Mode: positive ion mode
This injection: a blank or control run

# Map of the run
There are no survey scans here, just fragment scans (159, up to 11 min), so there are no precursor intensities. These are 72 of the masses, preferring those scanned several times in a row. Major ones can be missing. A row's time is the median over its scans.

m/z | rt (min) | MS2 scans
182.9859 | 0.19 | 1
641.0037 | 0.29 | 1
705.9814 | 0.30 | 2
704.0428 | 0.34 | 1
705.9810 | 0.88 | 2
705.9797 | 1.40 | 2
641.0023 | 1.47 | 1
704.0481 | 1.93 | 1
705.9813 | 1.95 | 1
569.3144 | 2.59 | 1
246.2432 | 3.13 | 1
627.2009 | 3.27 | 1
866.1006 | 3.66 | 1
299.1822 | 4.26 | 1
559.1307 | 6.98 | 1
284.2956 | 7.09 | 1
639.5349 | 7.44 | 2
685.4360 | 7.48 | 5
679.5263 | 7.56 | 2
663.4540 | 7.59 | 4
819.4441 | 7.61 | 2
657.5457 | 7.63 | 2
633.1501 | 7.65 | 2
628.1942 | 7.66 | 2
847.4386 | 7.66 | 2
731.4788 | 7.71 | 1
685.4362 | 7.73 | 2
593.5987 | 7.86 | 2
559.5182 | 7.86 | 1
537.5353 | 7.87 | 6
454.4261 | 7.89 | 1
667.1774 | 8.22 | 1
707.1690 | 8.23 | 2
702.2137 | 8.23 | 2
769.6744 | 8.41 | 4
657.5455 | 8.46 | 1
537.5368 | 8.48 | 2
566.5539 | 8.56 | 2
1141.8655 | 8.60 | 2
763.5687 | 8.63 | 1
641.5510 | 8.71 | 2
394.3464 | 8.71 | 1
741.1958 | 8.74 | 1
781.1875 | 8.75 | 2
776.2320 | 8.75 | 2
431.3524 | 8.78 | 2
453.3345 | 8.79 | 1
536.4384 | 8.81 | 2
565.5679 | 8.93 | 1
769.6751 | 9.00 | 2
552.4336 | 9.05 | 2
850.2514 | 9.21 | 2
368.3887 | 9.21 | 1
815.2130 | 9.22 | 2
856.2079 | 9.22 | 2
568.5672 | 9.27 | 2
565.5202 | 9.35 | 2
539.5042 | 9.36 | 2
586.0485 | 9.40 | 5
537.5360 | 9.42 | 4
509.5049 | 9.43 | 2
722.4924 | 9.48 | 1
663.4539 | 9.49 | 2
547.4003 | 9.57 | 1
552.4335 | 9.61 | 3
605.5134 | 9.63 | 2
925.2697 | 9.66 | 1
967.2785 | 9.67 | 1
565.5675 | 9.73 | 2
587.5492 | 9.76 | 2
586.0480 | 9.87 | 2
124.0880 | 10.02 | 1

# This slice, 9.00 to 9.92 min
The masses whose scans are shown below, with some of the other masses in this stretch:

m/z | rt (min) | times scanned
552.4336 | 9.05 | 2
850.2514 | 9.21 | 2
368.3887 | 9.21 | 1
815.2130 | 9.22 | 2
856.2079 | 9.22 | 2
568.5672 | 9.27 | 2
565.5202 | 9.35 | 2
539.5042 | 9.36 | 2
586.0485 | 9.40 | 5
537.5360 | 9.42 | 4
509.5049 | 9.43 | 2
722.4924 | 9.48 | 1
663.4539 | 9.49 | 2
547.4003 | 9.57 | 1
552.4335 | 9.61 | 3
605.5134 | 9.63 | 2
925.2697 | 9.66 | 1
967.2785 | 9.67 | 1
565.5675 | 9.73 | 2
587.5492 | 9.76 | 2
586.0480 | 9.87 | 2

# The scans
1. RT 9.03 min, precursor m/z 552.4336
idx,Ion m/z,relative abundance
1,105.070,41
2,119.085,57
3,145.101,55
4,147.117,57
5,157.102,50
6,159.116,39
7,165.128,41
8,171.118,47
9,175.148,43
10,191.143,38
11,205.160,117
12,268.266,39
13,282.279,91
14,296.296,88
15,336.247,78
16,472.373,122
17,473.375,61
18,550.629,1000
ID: Small ions: 157.102 C12H13+, 147.117 C11H15+, 145.101 C11H13+, 119.085 C9H11+.

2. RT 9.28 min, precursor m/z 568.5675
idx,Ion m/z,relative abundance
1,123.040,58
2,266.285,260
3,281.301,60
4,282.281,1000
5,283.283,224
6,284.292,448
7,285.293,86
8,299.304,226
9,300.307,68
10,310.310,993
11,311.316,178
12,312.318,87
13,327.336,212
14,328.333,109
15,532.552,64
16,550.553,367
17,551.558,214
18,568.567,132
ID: Composition C36H74NO3+; not identified further. This scan alone may not settle the call.

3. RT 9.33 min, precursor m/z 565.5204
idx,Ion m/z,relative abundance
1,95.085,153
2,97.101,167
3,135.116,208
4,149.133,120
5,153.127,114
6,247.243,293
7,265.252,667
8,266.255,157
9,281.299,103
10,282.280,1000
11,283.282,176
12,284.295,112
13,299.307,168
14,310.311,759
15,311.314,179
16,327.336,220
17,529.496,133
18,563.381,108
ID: Composition C36H69O4+; not identified further. This scan alone may not settle the call. Much of the strong signal is not assigned to this ion.

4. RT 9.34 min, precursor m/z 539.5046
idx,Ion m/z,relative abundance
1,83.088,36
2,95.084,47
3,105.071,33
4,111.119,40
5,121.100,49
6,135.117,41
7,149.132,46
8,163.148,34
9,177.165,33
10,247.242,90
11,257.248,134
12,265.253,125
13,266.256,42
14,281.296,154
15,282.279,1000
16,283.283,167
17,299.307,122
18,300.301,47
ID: Composition C34H67O4+; not identified further. This scan alone may not settle the call. Much of the strong signal is not assigned to this ion.

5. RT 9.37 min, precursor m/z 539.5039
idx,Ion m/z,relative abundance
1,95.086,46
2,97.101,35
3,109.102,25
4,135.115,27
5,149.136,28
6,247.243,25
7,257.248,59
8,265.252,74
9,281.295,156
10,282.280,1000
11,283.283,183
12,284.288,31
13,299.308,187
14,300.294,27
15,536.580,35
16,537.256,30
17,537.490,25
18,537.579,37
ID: Composition C34H67O4+; not identified further. This scan alone may not settle the call. Much of the strong signal is not assigned to this ion.

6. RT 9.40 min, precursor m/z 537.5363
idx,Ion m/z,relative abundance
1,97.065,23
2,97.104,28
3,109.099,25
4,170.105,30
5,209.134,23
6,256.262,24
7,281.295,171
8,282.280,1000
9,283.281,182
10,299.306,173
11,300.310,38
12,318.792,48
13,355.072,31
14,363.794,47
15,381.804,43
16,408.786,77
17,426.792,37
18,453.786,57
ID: [M+H]+ of C34H68N2O2; a weak lead is N-[2-(hexadecanoylamino)ethyl]hexadecanamide, CCCCCCCCCCCCCCCC(=O)NCCNC(=O)CCCCCCCCCCCCCCC or something close to it. Estimated probability 0.64. Likely class: Fatty Acyls.
Fragment ions: 281.295 C18H37N2+ | 282.280 C18H36NO+ | 299.306 C18H39N2O+

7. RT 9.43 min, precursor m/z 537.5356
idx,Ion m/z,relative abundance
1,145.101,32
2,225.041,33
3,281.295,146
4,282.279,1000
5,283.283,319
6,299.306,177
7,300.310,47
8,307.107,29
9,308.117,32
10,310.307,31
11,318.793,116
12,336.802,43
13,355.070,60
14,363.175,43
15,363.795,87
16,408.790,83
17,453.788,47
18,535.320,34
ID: [M+H]+ of C34H68N2O2; a weak lead is N-[2-(hexadecanoylamino)ethyl]hexadecanamide, CCCCCCCCCCCCCCCC(=O)NCCNC(=O)CCCCCCCCCCCCCCC or something close to it. Estimated probability 0.64.
Fragment ions: 281.295 C18H37N2+ | 282.279 C18H36NO+ | 299.306 C18H39N2O+

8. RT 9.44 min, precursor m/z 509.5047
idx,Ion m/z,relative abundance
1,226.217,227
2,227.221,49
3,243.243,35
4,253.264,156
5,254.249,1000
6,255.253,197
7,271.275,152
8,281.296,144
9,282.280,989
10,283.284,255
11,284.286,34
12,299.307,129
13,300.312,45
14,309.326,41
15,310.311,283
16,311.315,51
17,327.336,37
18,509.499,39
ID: [M+H]+ of C32H64N2O2; a weak lead is N-[2-(tetradecanoylamino)ethyl]hexadecanamide, CCCCCCCCCCCCCCCC(=O)NCCNC(=O)CCCCCCCCCCCCC or something close to it. Estimated probability 0.50.
Fragment ions: 226.217 C14H28NO+ | 253.264 C16H33N2+ | 254.249 C16H32NO+ | 271.275 C16H35N2O+ | 281.296 C18H37N2+ | 282.280 C18H36NO+ | 299.307 C18H39N2O+ | 309.326 C20H41N2+ | 310.311 C20H40NO+ | 509.499 C32H65N2O2+ (precursor)

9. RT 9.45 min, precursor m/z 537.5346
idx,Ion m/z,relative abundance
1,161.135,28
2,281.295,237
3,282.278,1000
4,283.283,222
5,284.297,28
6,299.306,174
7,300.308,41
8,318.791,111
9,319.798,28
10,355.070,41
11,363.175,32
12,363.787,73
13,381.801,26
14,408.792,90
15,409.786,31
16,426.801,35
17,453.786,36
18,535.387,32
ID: [M+H]+ of C34H68N2O2; a weak lead is N-[2-(hexadecanoylamino)ethyl]hexadecanamide, CCCCCCCCCCCCCCCC(=O)NCCNC(=O)CCCCCCCCCCCCCCC or something close to it. Estimated probability 0.63. Likely class: Fatty Acyls.
Fragment ions: 281.295 C18H37N2+ | 282.278 C18H36NO+ | 299.306 C18H39N2O+

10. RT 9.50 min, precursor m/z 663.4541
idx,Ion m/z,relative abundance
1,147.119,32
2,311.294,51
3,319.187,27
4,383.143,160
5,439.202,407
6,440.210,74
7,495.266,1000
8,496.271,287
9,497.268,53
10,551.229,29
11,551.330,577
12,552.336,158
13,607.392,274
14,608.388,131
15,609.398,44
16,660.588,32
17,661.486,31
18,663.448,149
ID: C42H63O4P, seen as [M+H]+. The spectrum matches Tris(2,4-di-tert-butylphenyl)phosphate, CC(C)(C)c1ccc(OP(=O)(Oc2ccc(C(C)(C)C)cc2C(C)(C)C)Oc2ccc(C(C)(C)C)cc2C(C)(C)C)c(C(C)(C)C)c1 (MSI level 2).
Fragment ions: 383.143 C22H24O4P+ | 439.202 C26H32O4P+ | 495.266 C30H40O4P+ | 551.330 C34H48O4P+ | 607.392 C38H56O4P+ (loss of C4H8) | 663.448 C42H64O4P+ (precursor)

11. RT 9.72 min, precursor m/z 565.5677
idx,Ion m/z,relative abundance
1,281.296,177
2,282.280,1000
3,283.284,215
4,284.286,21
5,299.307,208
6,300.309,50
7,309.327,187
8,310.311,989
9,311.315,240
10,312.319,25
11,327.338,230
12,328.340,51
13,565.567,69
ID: [M+H]+ of C36H72N2O2; probably N-[2-(hexadecanoylamino)ethyl]octadecanamide, CCCCCCCCCCCCCCCCCC(=O)NCCNC(=O)CCCCCCCCCCCCCCC or a near isomer. Estimated probability 0.73.
Fragment ions: 281.296 C18H37N2+ | 282.280 C18H36NO+ | 299.307 C18H39N2O+ | 309.327 C20H41N2+ | 310.311 C20H40NO+ | 327.338 C20H43N2O+ | 565.567 C36H73N2O2+ (precursor)

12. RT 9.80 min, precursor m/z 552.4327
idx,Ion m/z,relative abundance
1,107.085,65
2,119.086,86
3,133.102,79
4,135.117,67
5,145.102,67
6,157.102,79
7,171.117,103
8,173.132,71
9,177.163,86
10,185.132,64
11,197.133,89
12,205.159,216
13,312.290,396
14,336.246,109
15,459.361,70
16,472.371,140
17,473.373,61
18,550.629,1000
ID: Small ions: 171.117 C13H15+, 157.102 C12H13+, 145.102 C11H13+, 135.117 C10H15+, 119.086 C9H11+, 107.085 C8H11+.

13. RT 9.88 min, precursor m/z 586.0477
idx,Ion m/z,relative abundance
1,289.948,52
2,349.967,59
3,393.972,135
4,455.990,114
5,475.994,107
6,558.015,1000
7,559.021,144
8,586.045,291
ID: Formula only (level 4): ion C18H13FN7O15+; adduct uncertain.
Fragment ions: 475.994 C11H6N7O15+ | 558.015 C16H9FN7O15+ (loss of C2H4) | 586.045 C18H13FN7O15+ (precursor)

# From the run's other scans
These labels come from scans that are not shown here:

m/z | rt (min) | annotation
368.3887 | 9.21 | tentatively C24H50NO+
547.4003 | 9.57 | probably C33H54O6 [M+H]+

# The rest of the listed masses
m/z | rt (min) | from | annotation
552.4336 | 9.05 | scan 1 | no label
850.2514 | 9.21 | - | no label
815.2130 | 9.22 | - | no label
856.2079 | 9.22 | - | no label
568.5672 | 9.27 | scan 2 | probably C36H74NO3+
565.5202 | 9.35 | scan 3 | probably C36H69O4+ (the spectrum may be mixed)
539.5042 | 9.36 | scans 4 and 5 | probably C34H67O4+ (the spectrum may be mixed)
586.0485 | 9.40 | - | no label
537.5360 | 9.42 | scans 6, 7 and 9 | tentatively N-[2-(hexadecanoylamino)ethyl]hexadecanamide or an isomer, C34H68N2O2 [M+H]+, usually a lab contaminant
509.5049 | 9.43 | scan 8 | tentatively N-[2-(tetradecanoylamino)ethyl]hexadecanamide or an isomer, C32H64N2O2 [M+H]+, usually a lab contaminant
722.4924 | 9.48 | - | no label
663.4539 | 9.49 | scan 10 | putatively Tris(2,4-di-tert-butylphenyl)phosphate, C42H63O4P [M+H]+, usually a lab contaminant
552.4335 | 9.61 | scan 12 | no label
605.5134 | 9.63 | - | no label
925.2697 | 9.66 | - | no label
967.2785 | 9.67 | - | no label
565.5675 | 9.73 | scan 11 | likely N-[2-(hexadecanoylamino)ethyl]octadecanamide or an isomer, C36H72N2O2 [M+H]+, usually a lab contaminant
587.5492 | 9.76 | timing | probably [M+Na]+ of the molecule that gives 565.5675 (likely N-[2-(hexadecanoylamino)ethyl]octadecanamide or an isomer), usually a lab contaminant
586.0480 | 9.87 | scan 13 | C18H13FN7O15+

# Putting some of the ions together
- At 9.73 min, 2 masses probably come from one molecule, likely N-[2-(hexadecanoylamino)ethyl]octadecanamide or an isomer (C36H72N2O2), usually a lab contaminant: 565.5675 [M+H]+ and 587.5492 [M+Na]+.